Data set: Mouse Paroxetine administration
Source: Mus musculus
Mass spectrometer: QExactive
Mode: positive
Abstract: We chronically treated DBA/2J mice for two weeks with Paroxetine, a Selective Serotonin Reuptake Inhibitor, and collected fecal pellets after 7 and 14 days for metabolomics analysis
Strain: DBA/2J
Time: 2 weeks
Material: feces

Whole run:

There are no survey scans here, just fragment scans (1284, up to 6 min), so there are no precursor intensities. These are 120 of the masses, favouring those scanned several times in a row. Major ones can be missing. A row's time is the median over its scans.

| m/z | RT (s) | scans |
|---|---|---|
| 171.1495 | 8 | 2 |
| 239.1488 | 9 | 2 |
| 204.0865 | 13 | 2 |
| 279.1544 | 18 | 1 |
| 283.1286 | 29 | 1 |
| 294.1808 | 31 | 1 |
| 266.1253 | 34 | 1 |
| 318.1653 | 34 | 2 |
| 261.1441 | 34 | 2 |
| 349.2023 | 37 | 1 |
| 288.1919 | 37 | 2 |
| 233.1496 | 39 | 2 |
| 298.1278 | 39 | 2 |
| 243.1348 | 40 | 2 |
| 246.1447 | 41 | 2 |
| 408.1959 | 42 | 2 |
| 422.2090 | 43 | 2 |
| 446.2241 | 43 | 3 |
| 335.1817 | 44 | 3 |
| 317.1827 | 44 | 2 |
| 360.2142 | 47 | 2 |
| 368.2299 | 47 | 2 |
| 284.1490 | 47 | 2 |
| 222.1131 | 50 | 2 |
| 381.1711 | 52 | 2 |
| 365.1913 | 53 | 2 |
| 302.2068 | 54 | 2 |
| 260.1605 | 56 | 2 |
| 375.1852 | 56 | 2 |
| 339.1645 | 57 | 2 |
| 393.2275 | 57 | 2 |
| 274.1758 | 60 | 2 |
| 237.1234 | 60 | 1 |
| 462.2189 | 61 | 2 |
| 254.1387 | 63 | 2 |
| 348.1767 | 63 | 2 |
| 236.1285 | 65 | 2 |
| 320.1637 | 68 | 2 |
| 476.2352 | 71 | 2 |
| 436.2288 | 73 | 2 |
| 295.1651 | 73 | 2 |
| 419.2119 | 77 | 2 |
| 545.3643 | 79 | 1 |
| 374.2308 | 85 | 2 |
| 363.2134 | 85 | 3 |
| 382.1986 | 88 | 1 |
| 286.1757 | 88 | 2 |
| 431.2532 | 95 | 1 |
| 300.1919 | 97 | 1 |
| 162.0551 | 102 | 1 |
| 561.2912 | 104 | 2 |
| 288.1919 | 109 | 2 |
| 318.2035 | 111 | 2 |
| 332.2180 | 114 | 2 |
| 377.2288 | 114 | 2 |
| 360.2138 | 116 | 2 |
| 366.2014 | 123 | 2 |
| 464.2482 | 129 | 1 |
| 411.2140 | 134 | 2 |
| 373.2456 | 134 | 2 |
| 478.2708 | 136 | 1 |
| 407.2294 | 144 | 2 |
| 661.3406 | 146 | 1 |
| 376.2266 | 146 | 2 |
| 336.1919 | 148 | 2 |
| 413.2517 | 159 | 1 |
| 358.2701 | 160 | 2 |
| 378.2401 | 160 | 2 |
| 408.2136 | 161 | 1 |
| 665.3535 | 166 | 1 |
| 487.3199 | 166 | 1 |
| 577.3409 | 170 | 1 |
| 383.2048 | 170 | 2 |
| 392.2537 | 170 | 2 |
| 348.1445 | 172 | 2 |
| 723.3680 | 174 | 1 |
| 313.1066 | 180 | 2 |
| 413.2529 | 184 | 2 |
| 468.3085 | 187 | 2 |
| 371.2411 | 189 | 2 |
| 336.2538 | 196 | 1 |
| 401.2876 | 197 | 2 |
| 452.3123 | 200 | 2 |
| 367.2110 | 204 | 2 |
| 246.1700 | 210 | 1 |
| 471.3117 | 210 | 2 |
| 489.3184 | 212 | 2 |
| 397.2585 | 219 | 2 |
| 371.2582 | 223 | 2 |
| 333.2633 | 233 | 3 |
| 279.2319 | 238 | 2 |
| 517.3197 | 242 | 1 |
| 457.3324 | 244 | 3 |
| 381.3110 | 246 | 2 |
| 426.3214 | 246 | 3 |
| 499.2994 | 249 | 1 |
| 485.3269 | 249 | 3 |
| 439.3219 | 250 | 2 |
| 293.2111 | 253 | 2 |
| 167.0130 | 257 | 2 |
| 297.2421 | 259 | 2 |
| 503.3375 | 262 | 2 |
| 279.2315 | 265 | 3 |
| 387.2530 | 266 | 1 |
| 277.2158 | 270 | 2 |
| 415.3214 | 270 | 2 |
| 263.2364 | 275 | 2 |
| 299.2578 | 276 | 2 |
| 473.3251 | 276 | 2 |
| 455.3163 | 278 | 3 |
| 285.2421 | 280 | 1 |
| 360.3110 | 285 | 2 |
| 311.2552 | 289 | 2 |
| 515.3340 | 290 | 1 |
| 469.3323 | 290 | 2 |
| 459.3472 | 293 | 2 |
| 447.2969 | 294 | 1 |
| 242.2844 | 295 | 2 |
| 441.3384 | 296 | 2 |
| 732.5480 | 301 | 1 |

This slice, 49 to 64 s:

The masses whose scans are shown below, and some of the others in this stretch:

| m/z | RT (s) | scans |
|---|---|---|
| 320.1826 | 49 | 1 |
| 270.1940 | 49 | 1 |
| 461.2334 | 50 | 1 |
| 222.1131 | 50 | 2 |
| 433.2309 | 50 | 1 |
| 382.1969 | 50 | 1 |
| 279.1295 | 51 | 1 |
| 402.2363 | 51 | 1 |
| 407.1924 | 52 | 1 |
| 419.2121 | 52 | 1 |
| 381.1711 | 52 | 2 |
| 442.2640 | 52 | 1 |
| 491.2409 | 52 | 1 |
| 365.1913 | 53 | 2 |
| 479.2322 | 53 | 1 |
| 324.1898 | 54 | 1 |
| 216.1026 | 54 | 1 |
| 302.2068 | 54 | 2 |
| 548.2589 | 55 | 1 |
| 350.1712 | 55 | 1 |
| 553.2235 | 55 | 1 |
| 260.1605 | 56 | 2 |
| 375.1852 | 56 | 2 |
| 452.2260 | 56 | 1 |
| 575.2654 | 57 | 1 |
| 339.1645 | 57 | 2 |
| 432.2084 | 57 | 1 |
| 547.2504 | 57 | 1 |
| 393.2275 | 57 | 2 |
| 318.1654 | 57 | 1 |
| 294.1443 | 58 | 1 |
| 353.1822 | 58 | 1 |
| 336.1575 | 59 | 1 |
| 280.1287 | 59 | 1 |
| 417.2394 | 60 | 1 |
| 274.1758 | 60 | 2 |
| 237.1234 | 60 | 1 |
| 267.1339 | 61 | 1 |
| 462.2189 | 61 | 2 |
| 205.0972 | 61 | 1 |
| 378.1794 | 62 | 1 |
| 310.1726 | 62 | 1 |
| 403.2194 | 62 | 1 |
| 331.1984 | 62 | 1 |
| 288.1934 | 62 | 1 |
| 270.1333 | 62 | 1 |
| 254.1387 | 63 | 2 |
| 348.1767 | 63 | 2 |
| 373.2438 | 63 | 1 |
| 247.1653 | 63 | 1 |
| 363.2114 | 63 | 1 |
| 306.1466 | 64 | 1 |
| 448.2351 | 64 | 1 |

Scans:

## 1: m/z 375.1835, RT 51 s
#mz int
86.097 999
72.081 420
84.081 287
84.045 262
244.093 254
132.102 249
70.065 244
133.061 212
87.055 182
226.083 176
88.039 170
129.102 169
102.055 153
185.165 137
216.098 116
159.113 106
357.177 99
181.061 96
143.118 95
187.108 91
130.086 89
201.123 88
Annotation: Fragments with one fitting formula: 86.097 C5H12N+, 84.081 C5H10N+, 84.045 C4H6NO+, 72.081 C4H10N+, 70.065 C4H8N+.

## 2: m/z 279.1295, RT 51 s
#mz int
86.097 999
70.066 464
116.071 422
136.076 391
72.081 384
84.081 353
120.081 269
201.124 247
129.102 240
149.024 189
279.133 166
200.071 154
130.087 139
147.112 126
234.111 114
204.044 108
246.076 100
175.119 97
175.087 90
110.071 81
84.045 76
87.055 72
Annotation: Fragments with one fitting formula: 116.071 C5H10NO2+, 86.097 C5H12N+, 84.081 C5H10N+, 72.081 C4H10N+, 70.066 C4H8N+. Candidate ion formulas, none certain: C9H19N4O6+, score 0.23.

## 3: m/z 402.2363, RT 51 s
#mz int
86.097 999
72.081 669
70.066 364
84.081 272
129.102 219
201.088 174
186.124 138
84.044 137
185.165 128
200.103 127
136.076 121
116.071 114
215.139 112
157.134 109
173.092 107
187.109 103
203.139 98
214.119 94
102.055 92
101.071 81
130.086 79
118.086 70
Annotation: Fragments with one fitting formula: 86.097 C5H12N+, 84.081 C5H10N+, 84.044 C4H6NO+, 72.081 C4H10N+, 70.066 C4H8N+.

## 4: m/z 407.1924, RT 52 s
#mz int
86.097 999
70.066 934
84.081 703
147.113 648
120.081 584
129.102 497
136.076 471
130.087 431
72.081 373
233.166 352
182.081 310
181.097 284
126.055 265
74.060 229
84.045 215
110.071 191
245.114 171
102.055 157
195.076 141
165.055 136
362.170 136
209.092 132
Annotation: Losses from the precursor: CH3NO to 362.170. Fragments with one fitting formula: 86.097 C5H12N+, 84.081 C5H10N+, 74.060 C3H8NO+, 72.081 C4H10N+, 70.066 C4H8N+. Candidate ion formulas, none certain: C19H27N4O6+, score 0.51. If right, neutral C19H26N4O6, [M+H]+.

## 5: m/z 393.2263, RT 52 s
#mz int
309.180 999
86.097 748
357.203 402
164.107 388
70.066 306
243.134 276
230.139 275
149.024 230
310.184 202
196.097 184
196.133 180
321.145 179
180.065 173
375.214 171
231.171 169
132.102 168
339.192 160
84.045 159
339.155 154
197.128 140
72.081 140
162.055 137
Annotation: Fragments with one fitting formula: 86.097 C5H12N+, 84.045 C4H6NO+, 72.081 C4H10N+, 70.066 C4H8N+.

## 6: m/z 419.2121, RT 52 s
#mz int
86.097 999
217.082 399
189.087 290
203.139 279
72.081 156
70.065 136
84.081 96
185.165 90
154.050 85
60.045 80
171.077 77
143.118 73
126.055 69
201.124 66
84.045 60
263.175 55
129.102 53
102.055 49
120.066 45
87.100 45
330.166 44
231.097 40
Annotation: Tentative composition C17H31N4O8+.

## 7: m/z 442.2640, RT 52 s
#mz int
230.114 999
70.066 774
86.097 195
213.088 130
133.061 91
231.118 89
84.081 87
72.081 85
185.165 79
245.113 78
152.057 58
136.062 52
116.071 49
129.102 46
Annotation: Tentative composition C20H36N5O6+. A better scan would help confirm this.

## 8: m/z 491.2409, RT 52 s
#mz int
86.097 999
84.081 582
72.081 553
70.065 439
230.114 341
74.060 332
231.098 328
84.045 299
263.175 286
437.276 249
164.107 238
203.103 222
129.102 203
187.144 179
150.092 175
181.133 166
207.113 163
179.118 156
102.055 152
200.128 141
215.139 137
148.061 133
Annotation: Fragments with one fitting formula: 86.097 C5H12N+, 84.081 C5H10N+, 74.060 C3H8NO+, 72.081 C4H10N+, 70.065 C4H8N+.

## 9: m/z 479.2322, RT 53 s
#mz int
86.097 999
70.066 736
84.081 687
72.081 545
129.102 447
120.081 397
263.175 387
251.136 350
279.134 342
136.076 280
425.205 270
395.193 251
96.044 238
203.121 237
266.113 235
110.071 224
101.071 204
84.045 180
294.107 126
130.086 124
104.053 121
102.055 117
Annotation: Fragments with one fitting formula: 101.071 C4H9N2O+, 86.097 C5H12N+, 84.081 C5H10N+, 72.081 C4H10N+, 70.066 C4H8N+.

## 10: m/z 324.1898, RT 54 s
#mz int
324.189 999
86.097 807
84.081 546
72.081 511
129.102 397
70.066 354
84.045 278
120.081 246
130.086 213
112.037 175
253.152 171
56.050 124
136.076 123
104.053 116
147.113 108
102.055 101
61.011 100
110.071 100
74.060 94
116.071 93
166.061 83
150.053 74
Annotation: Tentative composition C14H27N3NaO4+.

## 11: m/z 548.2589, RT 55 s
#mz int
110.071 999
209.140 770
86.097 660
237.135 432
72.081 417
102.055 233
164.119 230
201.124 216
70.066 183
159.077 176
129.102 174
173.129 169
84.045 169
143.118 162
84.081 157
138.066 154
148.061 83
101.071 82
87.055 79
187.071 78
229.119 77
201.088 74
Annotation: Fragments with one fitting formula: 159.077 C6H11N2O3+, 102.055 C4H8NO2+, 86.097 C5H12N+, 72.081 C4H10N+, 70.066 C4H8N+.

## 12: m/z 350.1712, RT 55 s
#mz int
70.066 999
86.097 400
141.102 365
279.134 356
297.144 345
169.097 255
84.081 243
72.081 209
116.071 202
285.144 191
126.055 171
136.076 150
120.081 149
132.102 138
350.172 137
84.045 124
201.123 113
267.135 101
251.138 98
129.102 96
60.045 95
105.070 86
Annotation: Ion C17H24N3O5+, likely [M+H]+ of C17H23N3O5; structure open. A better scan would help confirm this.

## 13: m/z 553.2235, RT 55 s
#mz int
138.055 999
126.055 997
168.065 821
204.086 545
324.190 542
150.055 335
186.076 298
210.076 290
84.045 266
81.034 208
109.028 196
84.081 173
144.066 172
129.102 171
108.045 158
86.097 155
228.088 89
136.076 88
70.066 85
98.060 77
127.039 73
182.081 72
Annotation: Ion C22H37N2O14+, likely [M+H]+ of C22H36N2O14; structure open. Likely class: Organooxygen compounds.
Possible structures for C22H36N2O14 [M+H]+ (probability):
  COC(=O)C(C)OC1C(NC(C)=O)C(O)OC(COC(C)=O)C1OC1OC(CO)C(O)C(O)C1NC(C)=O (in silico) (0.15)
  something else (0.85)

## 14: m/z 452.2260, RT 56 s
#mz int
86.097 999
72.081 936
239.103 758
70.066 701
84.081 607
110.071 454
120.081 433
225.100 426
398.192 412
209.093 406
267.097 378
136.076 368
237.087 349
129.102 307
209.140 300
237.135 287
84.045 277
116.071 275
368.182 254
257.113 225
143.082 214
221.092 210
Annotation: Fragments with one fitting formula: 86.097 C5H12N+, 84.081 C5H10N+, 84.045 C4H6NO+, 72.081 C4H10N+, 70.066 C4H8N+.

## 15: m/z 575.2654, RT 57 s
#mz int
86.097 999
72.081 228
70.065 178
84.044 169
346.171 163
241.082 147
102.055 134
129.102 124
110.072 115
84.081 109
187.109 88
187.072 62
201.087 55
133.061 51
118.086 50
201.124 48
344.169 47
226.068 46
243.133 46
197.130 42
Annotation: Ion C23H39N6O11+, likely [M+H]+ of C23H38N6O11; structure open. Likely class: Polypeptides.

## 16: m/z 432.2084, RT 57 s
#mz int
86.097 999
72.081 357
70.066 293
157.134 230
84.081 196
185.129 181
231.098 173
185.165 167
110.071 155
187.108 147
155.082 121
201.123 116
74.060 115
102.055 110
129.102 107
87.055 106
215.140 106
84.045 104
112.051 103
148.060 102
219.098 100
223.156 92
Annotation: Fragments with one fitting formula: 86.097 C5H12N+, 84.081 C5H10N+, 74.060 C3H8NO+, 72.081 C4H10N+, 70.066 C4H8N+.

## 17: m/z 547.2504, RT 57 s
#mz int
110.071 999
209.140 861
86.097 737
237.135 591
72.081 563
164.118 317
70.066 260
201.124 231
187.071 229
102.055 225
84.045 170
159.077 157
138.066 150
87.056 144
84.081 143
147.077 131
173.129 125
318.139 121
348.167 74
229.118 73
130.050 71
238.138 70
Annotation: Ion C25H35N6O8+, likely [M+H]+ of C25H34N6O8; structure open. Likely class: Polypeptides.
Possible structures for C25H34N6O8 [M+H]+ (probability):
  CC(C)C(NC(=O)C(N)Cc1cnc[nH]1)C(=O)NC(CCC(=O)O)C(=O)NC(Cc1ccc(O)cc1)C(=O)O (in silico) (0.15)
  CC(C)C(NC(=O)C(N)Cc1cnc[nH]1)C(=O)NC(Cc1ccc(O)cc1)C(=O)NC(CCC(=O)O)C(=O)O (in silico) (0.03)
  something else (0.82)

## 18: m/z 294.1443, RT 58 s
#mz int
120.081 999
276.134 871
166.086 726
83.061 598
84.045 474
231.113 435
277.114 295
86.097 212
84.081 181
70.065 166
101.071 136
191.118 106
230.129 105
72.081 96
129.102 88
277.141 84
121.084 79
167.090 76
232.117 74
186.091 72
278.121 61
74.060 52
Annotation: Losses from the precursor: H2O to 276.134, CH2O2 + H2O to 230.129. Tentatively Gln-Phe, NC(=O)CCC(N)C(=O)NC(Cc1ccccc1)C(=O)O or a related isomer (C14H19N3O4, [M+H]+). Likely class: Carboxylic acids and derivatives.

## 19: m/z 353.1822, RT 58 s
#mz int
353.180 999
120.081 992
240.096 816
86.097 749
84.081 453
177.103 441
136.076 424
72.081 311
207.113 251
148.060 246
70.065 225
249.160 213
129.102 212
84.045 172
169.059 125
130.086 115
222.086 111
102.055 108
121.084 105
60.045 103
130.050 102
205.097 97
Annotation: Fragments with one fitting formula: 86.097 C5H12N+, 84.081 C5H10N+, 84.045 C4H6NO+, 72.081 C4H10N+, 70.065 C4H8N+.

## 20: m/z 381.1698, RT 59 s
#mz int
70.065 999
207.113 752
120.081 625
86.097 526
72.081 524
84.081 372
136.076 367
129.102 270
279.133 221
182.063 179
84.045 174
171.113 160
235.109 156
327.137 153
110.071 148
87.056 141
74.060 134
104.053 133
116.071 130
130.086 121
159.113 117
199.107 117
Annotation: Losses from the precursor: 3 H2O to 327.137. Fragments with one fitting formula: 86.097 C5H12N+, 84.081 C5H10N+, 84.045 C4H6NO+, 72.081 C4H10N+, 70.065 C4H8N+.

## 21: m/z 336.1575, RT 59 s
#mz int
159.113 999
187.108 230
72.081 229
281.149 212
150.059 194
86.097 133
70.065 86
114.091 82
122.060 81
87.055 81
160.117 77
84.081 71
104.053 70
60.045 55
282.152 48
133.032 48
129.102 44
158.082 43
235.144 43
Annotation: Tentative composition C13H26N3O5S+. The call may need more than this one scan.

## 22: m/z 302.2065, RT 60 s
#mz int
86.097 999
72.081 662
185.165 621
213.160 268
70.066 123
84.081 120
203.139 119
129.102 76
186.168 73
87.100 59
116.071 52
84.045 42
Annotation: Tentatively Ile-Val-Ala, CCC(C)C(N)C(=O)NC(C(=O)NC(C)C(=O)O)C(C)C or a related isomer (C14H27N3O4, [M+H]+).
Possible structures for C14H27N3O4 [M+H]+ (probability):
  Ile-Val-Ala, CCC(C)C(N)C(=O)NC(C(=O)NC(C)C(=O)O)C(C)C (0.24)
  Val-Ile-Ala, CCC(C)C(NC(=O)C(N)C(C)C)C(=O)NC(C)C(=O)O (0.04)
  Leu-Val-Ala, CC(C)CC(N)C(=O)NC(C(=O)NC(C)C(=O)O)C(C)C (0.03)
  something else (0.69)

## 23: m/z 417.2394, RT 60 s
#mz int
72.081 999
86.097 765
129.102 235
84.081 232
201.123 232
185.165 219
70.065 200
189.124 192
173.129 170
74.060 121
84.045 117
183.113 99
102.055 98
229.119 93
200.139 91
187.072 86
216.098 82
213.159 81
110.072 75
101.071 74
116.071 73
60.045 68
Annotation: Fragments with one fitting formula: 86.097 C5H12N+, 84.081 C5H10N+, 74.060 C3H8NO+, 72.081 C4H10N+, 70.065 C4H8N+. Candidate ion formulas, none certain: C23H33N2O5+, score 0.21.

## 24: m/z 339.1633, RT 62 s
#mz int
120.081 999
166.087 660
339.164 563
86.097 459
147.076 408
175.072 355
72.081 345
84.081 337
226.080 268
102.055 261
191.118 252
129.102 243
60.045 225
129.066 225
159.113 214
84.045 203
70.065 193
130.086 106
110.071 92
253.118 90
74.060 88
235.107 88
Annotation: Ion C13H24N4NaO5+, likely [M+Na]+ of C13H24N4O5; structure open.

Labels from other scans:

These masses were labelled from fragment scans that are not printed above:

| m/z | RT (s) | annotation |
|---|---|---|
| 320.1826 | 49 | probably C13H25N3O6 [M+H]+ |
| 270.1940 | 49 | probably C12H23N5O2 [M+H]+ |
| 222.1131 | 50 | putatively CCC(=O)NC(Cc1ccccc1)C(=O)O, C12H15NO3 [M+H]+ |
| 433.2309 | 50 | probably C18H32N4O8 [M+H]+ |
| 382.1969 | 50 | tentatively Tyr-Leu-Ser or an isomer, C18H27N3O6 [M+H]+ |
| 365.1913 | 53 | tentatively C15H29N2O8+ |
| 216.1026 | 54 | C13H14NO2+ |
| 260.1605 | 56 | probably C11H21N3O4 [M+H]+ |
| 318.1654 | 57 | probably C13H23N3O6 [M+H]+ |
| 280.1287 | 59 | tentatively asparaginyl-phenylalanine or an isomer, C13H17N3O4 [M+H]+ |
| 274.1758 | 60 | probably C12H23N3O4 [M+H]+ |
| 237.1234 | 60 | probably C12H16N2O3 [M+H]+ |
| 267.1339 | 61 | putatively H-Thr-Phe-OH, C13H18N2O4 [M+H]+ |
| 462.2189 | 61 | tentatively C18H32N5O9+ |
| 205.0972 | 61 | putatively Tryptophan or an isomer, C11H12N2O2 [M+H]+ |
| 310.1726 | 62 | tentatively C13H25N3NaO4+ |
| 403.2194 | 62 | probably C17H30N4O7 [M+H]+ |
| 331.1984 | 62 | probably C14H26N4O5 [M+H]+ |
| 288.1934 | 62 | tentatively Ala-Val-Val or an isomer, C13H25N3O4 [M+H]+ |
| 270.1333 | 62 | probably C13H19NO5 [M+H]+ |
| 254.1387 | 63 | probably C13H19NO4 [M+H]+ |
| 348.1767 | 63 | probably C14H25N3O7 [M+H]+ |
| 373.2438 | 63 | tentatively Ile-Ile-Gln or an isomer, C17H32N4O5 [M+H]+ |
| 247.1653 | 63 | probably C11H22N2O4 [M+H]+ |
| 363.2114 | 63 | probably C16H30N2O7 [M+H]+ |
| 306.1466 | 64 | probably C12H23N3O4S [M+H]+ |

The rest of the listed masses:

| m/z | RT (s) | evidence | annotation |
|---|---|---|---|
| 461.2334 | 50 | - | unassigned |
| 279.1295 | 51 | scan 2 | unassigned |
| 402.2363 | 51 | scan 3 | unassigned |
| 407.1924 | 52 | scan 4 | unassigned |
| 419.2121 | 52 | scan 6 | tentatively C17H31N4O8+ |
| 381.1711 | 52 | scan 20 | unassigned |
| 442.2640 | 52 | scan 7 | tentatively C20H36N5O6+ |
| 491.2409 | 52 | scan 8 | unassigned |
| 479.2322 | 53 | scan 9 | unassigned |
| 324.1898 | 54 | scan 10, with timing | probably [M+Na]+ of the molecule that gives 302.2068 (tentatively Ile-Val-Ala or an isomer) |
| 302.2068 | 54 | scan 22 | tentatively Ile-Val-Ala or an isomer, C14H27N3O4 [M+H]+ |
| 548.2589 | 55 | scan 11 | unassigned |
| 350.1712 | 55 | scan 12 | probably C17H23N3O5 [M+H]+ |
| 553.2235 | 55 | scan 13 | probably C22H36N2O14 [M+H]+ |
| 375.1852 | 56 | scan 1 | unassigned |
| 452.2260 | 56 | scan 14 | unassigned |
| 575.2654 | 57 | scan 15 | probably C23H38N6O11 [M+H]+ |
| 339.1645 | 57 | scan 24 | probably C13H24N4O5 [M+Na]+ |
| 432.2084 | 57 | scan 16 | unassigned |
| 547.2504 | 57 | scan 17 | probably C25H34N6O8 [M+H]+ |
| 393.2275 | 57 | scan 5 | unassigned |
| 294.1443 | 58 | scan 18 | tentatively Gln-Phe or an isomer, C14H19N3O4 [M+H]+ |
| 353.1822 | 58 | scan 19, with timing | probably [M+Na]+ of the molecule that gives 331.1984 (C14H26N4O5) |
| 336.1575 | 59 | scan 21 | tentatively C13H26N3O5S+ |
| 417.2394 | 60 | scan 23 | unassigned |
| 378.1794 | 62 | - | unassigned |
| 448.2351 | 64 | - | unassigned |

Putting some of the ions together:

- At 54 s, 2 masses probably come from one molecule, tentatively Ile-Val-Ala or an isomer (C14H27N3O4): 302.2068 [M+H]+ and 324.1898 [M+Na]+.
- At 62 s, 2 masses probably come from one molecule, C14H26N4O5: 331.1984 [M+H]+ and 353.1822 [M+Na]+.